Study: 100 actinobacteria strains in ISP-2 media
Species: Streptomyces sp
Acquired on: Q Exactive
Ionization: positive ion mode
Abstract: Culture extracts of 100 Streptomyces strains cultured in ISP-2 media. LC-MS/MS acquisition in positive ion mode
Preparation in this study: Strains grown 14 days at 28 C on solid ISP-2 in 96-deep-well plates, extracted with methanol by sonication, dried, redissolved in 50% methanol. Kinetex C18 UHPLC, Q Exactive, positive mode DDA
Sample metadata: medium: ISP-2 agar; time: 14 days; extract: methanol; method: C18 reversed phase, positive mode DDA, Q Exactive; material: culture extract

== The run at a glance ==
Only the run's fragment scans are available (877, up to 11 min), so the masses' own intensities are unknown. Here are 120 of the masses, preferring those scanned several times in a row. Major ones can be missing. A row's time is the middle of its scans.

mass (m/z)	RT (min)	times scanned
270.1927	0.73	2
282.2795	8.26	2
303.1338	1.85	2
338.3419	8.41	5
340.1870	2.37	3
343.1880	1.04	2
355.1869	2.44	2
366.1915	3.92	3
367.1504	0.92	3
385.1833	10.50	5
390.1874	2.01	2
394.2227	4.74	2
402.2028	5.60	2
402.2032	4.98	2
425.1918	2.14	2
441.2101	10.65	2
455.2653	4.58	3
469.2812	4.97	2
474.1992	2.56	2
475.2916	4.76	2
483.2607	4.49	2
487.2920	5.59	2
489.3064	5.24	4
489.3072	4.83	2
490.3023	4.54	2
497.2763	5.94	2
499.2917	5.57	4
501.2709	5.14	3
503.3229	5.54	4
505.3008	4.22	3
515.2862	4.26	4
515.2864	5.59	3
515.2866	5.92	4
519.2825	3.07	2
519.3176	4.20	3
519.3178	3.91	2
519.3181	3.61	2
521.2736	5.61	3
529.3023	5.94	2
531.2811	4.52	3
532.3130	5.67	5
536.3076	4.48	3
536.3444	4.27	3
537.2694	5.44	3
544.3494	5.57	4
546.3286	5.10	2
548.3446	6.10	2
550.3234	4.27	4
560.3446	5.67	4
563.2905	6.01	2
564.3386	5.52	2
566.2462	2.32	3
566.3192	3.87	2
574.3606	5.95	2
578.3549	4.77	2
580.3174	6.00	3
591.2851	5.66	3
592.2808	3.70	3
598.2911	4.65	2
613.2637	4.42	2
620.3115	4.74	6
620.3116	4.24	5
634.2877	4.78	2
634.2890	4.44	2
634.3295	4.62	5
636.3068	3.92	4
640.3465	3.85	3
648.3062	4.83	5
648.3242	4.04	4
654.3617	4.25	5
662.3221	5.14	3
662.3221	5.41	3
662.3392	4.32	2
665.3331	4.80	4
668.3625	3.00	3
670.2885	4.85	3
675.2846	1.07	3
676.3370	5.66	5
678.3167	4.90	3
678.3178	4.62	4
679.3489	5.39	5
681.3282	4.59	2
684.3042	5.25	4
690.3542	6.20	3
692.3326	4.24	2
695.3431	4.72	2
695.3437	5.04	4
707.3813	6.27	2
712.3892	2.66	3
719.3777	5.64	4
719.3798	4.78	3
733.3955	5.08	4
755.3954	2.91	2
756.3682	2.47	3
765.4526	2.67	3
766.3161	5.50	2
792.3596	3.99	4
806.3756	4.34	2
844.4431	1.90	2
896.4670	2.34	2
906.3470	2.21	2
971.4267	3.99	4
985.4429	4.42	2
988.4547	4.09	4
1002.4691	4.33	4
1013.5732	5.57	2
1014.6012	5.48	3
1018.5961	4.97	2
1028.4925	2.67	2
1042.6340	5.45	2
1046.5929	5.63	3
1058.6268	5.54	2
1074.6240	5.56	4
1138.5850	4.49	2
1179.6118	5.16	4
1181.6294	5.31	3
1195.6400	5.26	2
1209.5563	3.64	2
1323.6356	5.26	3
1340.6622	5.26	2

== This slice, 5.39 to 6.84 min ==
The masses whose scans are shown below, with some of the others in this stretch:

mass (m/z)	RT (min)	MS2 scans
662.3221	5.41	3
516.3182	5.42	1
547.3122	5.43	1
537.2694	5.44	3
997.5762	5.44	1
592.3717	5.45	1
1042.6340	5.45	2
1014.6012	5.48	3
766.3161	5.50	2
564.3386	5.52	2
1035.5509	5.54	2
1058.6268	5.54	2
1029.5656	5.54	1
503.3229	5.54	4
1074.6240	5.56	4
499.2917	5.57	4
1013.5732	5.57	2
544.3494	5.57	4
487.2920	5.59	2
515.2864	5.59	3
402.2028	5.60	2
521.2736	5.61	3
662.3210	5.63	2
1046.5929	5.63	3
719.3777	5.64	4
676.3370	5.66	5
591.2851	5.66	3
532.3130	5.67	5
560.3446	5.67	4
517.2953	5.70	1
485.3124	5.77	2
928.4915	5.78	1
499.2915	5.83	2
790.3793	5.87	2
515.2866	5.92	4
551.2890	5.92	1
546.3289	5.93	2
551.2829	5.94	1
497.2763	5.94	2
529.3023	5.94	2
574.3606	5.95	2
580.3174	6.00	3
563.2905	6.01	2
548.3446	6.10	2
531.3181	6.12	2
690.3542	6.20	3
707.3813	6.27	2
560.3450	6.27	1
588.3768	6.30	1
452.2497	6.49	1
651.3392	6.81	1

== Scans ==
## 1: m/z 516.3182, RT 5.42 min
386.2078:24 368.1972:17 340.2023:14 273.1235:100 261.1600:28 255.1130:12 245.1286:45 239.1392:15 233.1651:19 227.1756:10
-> C27H42N5O5+; most likely C27H38N4O5 as [M+NH4]+. No structure assigned. Likely class: Carboxylic acids and derivatives.
Peaks:
227.1756 C12H23N2O2+
233.1651 C14H21N2O+
239.1392 C12H19N2O3+
245.1286 C14H17N2O2+
255.1130 C15H15N2O2+
261.1600 C15H21N2O2+
273.1235 C15H17N2O3+
340.2023 C20H26N3O2+
368.1972 C21H26N3O3+
386.2078 C21H28N3O4+

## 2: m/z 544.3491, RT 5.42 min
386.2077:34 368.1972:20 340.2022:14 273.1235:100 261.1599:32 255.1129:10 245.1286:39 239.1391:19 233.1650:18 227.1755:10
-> Best ion formula, uncertain: C29H46N5O5+.
Peaks:
227.1755 C12H23N2O2+
233.1650 C14H21N2O+
239.1391 C12H19N2O3+
245.1286 C14H17N2O2+
255.1129 C15H15N2O2+
261.1599 C15H21N2O2+
273.1235 C15H17N2O3+
340.2022 C20H26N3O2+
368.1972 C21H26N3O3+
386.2077 C21H28N3O4+

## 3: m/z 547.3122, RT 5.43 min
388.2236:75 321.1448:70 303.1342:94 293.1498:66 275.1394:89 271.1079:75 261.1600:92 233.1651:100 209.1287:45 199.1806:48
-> Composition C28H43N4O7+; not identified further. This ion alone may not settle the call.
Peaks:
199.1806 C11H23N2O+
209.1287 C11H17N2O2+
233.1651 C14H21N2O+
261.1600 C15H21N2O2+
271.1079 C15H15N2O3+
275.1394 C15H19N2O3+
293.1498 C15H21N2O4+
303.1342 C16H19N2O4+
321.1448 C16H21N2O5+
388.2236 C21H30N3O4+

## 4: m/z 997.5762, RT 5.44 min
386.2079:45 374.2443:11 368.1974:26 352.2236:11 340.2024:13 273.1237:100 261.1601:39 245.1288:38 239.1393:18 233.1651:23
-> Comes out with scan 1, and the two masses fit one molecule, C27H38N4O5, as [M+NH4]+ there and [2M+H]+ here. The ion is then C54H77N8O10+.
Peaks:
233.1651 C14H21N2O+
239.1393 C12H19N2O3+
245.1288 C14H17N2O2+
261.1601 C15H21N2O2+
273.1237 C15H17N2O3+
340.2024 C20H26N3O2+
368.1974 C21H26N3O3+
374.2443 C21H32N3O3+

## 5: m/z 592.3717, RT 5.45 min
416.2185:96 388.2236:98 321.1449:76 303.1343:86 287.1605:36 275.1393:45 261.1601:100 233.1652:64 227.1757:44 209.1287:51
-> No formula scored well. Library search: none.

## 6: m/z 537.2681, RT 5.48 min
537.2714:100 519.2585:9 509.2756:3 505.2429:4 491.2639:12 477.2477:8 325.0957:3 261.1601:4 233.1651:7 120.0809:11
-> C27H38N4NaO6+; most likely C27H38N4O6 as [M+Na]+. No structure assigned. Likely class: Carboxylic acids and derivatives. This ion alone may not settle the call.
Peaks:
233.1651 C14H21N2O+
325.0957 C18H15NO5+•
477.2477 C25H34N4NaO4+
491.2639 C26H36N4NaO4+
505.2429 C26H34N4NaO5+
509.2756 C26H38N4NaO5+
519.2585 C27H36N4NaO5+
537.2714 precursor

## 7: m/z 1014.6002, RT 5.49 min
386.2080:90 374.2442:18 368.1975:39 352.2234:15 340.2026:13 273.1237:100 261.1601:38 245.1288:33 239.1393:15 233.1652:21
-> Elutes with scan 1, and together they fit one molecule, C27H38N4O5, as [M+NH4]+ there and [2M+NH4]+ here. That would make the ion C54H80N9O10+.
Peaks:
233.1652 C14H21N2O+
239.1393 C12H19N2O3+
245.1288 C14H17N2O2+
261.1601 C15H21N2O2+
273.1237 C15H17N2O3+
340.2026 C20H26N3O2+
368.1975 C21H26N3O3+
374.2442 C21H32N3O3+

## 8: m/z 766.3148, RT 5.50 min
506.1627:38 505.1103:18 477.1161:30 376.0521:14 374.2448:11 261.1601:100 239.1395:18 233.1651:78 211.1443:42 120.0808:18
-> No formula scored well. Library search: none.

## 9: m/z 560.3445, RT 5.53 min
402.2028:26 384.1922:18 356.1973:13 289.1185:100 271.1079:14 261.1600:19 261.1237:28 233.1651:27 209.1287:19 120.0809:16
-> Best ion formula, uncertain: C29H46N5O6+.
Peaks:
209.1287 C11H17N2O2+
233.1651 C14H21N2O+
261.1237 C14H17N2O3+
261.1600 C15H21N2O2+
271.1079 C15H15N2O3+
289.1185 C15H17N2O4+
356.1973 C20H26N3O3+
384.1922 C21H26N3O4+
402.2028 C21H28N3O5+

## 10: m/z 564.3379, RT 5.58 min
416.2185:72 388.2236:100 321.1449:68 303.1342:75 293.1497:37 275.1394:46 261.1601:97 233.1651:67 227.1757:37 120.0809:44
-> C28H46N5O7+; most likely C28H42N4O7 as [M+NH4]+. No structure assigned. Likely class: Carboxylic acids and derivatives.
Peaks:
227.1757 C12H23N2O2+
233.1651 C14H21N2O+
261.1601 C15H21N2O2+
275.1394 C15H19N2O3+
293.1497 C15H21N2O4+
303.1342 C16H19N2O4+
321.1449 C16H21N2O5+
388.2236 C21H30N3O4+
416.2185 C22H30N3O5+

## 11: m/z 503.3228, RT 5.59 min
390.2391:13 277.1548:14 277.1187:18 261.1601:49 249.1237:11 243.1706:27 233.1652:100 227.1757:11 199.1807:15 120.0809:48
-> C27H43N4O5+; most likely C27H42N4O5 as [M+H]+. No structure assigned.
Peaks:
199.1807 C11H23N2O+
227.1757 C12H23N2O2+
233.1652 C14H21N2O+
243.1706 C12H23N2O3+
249.1237 C13H17N2O3+
261.1601 C15H21N2O2+
277.1187 C14H17N2O4+
277.1548 C15H21N2O3+
390.2391 C21H32N3O4+
Structure candidates for C27H42N4O5 [M+H]+, most likely first:
0.13 CCC(C)C1N=C(O)C(Cc2ccccc2)N=C(O)C(C(C)C(C)O)N=C(O)C(C(C)CC)N=C1O
0.87 something else

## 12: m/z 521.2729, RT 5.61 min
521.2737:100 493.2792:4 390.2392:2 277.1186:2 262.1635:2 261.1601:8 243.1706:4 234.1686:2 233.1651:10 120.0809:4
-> C27H38N4NaO5+; most likely C27H38N4O5 as [M+Na]+. No structure assigned. This ion alone may not settle the call.
Peaks:
233.1651 C14H21N2O+
493.2792 C26H38N4NaO4+
521.2737 precursor

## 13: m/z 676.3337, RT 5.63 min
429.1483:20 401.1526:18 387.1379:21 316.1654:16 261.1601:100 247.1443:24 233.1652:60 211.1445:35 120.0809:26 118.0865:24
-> By mass alone: 118.0865 C5H12NO2+. No formula scored well. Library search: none.

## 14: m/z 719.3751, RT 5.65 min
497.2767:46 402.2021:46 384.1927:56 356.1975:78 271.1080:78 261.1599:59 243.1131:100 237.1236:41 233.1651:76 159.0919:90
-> By mass alone: 159.0919 C10H11N2+. Ranked ion formulas (unconfirmed): C37H55N2O12+, score 0.08. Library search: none.

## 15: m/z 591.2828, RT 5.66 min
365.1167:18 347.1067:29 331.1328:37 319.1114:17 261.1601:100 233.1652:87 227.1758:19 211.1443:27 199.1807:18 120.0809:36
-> No formula scored well. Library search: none.

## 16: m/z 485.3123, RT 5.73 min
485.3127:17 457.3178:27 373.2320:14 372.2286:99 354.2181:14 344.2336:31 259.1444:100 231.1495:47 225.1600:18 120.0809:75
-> Composition C27H41N4O4+; not identified further.
Peaks:
225.1600 C12H21N2O2+
231.1495 C14H19N2O+
259.1444 C15H19N2O2+
344.2336 C20H30N3O2+
354.2181 C21H28N3O2+
372.2286 C21H30N3O3+
457.3178 C26H41N4O3+
485.3127 precursor

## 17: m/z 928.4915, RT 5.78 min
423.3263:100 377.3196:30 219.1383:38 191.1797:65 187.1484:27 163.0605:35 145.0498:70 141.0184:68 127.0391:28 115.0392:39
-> C46H74NO18+; most likely C46H70O18 as [M+NH4]+. No structure assigned.
Peaks:
115.0392 C5H7O3+
127.0391 C6H7O3+
141.0184 C6H5O4+
145.0498 C6H9O4+
163.0605 C6H11O5+
187.1484 C14H19+
191.1797 C14H23+
219.1383 C14H19O2+
377.3196 C28H41+
423.3263 C29H43O2+

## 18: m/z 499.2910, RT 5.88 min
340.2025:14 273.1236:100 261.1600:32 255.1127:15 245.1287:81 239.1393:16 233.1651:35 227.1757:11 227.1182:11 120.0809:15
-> C27H39N4O5+; most likely C27H38N4O5 as [M+H]+. No structure assigned. Likely class: Carboxylic acids and derivatives.
Peaks:
227.1182 C14H15N2O+
227.1757 C12H23N2O2+
233.1651 C14H21N2O+
239.1393 C12H19N2O3+
245.1287 C14H17N2O2+
255.1127 C15H15N2O2+
261.1600 C15H21N2O2+
273.1236 C15H17N2O3+
340.2025 C20H26N3O2+

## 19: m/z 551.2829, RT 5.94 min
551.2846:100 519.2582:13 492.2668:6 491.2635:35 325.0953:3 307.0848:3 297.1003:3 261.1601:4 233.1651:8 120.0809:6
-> Best ion formula, uncertain: C28H40N4NaO6+. This ion alone may not settle the call.
Peaks:
233.1651 C14H21N2O+
491.2635 C26H36N4NaO4+
519.2582 C27H36N4NaO5+
551.2846 precursor

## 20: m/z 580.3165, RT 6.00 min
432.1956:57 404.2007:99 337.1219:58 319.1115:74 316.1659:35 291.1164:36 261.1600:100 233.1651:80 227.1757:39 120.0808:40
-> Best ion formula, uncertain: C28H46N5O6S+. This ion alone may not settle the call.
Peaks:
227.1757 C12H23N2O2+
233.1651 C14H21N2O+
261.1600 C15H21N2O2+
337.1219 C16H21N2O4S+
404.2007 C21H30N3O3S+
432.1956 C22H30N3O4S+

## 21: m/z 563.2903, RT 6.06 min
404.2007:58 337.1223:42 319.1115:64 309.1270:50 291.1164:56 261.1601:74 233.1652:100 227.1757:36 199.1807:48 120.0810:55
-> C28H43N4O6S+; most likely C28H42N4O6S as [M+H]+. No structure assigned.
Peaks:
199.1807 C11H23N2O+
227.1757 C12H23N2O2+
233.1652 C14H21N2O+
261.1601 C15H21N2O2+
319.1115 C16H19N2O3S+
337.1223 C16H21N2O4S+
404.2007 C21H30N3O3S+

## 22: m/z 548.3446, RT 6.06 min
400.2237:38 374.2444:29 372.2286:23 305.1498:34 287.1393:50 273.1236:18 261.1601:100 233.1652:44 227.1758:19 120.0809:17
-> C28H46N5O6+; most likely C28H42N4O6 as [M+NH4]+. No structure assigned.
Peaks:
227.1758 C12H23N2O2+
233.1652 C14H21N2O+
261.1601 C15H21N2O2+
273.1236 C15H17N2O3+
287.1393 C16H19N2O3+
305.1498 C16H21N2O4+
372.2286 C21H30N3O3+
374.2444 C21H32N3O3+
400.2237 C22H30N3O4+

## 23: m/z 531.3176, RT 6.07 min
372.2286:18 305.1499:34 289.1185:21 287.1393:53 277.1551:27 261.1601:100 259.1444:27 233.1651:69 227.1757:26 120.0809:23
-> Elutes with scan 22, and the two masses fit one molecule, C28H42N4O6, as [M+NH4]+ there and [M+H]+ here. The ion is then C28H43N4O6+.
Peaks:
227.1757 C12H23N2O2+
233.1651 C14H21N2O+
259.1444 C15H19N2O2+
261.1601 C15H21N2O2+
277.1551 C15H21N2O3+
287.1393 C16H19N2O3+
289.1185 C15H17N2O4+
305.1499 C16H21N2O4+
372.2286 C21H30N3O3+

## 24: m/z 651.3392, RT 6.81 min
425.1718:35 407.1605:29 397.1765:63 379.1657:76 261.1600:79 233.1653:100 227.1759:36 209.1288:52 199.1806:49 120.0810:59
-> No formula scored well. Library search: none.

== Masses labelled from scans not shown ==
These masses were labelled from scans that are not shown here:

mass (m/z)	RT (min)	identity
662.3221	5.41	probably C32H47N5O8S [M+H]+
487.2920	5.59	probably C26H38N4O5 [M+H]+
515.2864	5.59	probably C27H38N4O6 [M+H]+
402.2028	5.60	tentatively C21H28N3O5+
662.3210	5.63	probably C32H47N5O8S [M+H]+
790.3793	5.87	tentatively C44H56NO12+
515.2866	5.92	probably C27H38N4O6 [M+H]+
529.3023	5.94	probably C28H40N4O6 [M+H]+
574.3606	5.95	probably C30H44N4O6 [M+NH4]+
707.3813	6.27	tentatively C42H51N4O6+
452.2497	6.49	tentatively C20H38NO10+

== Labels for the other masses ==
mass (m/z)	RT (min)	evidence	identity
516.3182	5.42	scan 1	probably C27H38N4O5 [M+NH4]+
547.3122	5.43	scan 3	probably C28H43N4O7+
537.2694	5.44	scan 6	probably C27H38N4O6 [M+Na]+
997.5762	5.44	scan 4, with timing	probably [2M+H]+ of the molecule that gives 516.3182 (C27H38N4O5)
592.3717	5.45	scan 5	no label
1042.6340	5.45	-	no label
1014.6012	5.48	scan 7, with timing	probably [2M+NH4]+ of the molecule that gives 516.3182 (C27H38N4O5)
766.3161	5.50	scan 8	no label
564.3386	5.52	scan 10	probably C28H42N4O7 [M+NH4]+
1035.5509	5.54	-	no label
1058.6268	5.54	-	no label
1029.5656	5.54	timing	probably [2M+H]+ of the molecule that gives 515.2864 (C27H38N4O6)
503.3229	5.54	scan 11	probably C27H42N4O5 [M+H]+
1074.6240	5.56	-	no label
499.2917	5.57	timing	probably [M+H]+ of the molecule that gives 521.2736 (C27H38N4O5)
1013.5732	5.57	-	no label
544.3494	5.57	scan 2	tentatively C29H46N5O5+
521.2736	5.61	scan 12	probably C27H38N4O5 [M+Na]+
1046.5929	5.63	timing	probably [2M+NH4]+ of the molecule that gives 515.2864 (C27H38N4O6)
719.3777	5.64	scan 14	no label
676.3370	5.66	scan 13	no label
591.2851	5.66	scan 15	no label
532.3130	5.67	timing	probably [M+NH4]+ of the molecule that gives 515.2864 (C27H38N4O6)
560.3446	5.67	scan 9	tentatively C29H46N5O6+
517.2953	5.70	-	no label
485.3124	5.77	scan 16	C27H41N4O4+
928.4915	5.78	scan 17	probably C46H70O18 [M+NH4]+
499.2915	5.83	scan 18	probably C27H38N4O5 [M+H]+
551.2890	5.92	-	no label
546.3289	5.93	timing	probably [M+NH4]+ of the molecule that gives 529.3023 (C28H40N4O6)
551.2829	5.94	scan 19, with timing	probably [M+Na]+ of the molecule that gives 529.3023 (C28H40N4O6)
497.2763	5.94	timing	probably [M+H-H2O]+ of the molecule that gives 515.2866 (C27H38N4O6)
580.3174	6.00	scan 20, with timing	probably [M+NH4]+ of the molecule that gives 563.2905 (C28H42N4O6S)
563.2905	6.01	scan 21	probably C28H42N4O6S [M+H]+
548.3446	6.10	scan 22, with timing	probably [M+NH4]+ of the molecule that gives 531.3181 (C28H42N4O6)
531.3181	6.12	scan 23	probably C28H42N4O6 [M+H]+
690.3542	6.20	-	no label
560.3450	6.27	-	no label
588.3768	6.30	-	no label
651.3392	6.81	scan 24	no label

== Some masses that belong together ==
- At 5.42 min, 3 masses probably come from one molecule, C27H38N4O5: 516.3182 [M+NH4]+, 997.5762 [2M+H]+ and 1014.6012 [2M+NH4]+.
- At 5.59 min, 4 masses probably come from one molecule, C27H38N4O6: 515.2864 [M+H]+, 532.3130 [M+NH4]+, 1029.5656 [2M+H]+ and 1046.5929 [2M+NH4]+.
- At 5.61 min, 2 masses probably come from one molecule, C27H38N4O5: 521.2736 [M+Na]+ and 499.2917 [M+H]+.
- At 5.92 min, 2 masses probably come from one molecule, C27H38N4O6: 515.2866 [M+H]+ and 497.2763 [M+H-H2O]+.
- At 5.94 min, 3 masses probably come from one molecule, C28H40N4O6: 529.3023 [M+H]+, 551.2829 [M+Na]+ and 546.3289 [M+NH4]+.
- At 6.01 min, 2 masses probably come from one molecule, C28H42N4O6S: 563.2905 [M+H]+ and 580.3174 [M+NH4]+.
- At 6.12 min, 2 masses probably come from one molecule, C28H42N4O6: 531.3181 [M+H]+ and 548.3446 [M+NH4]+.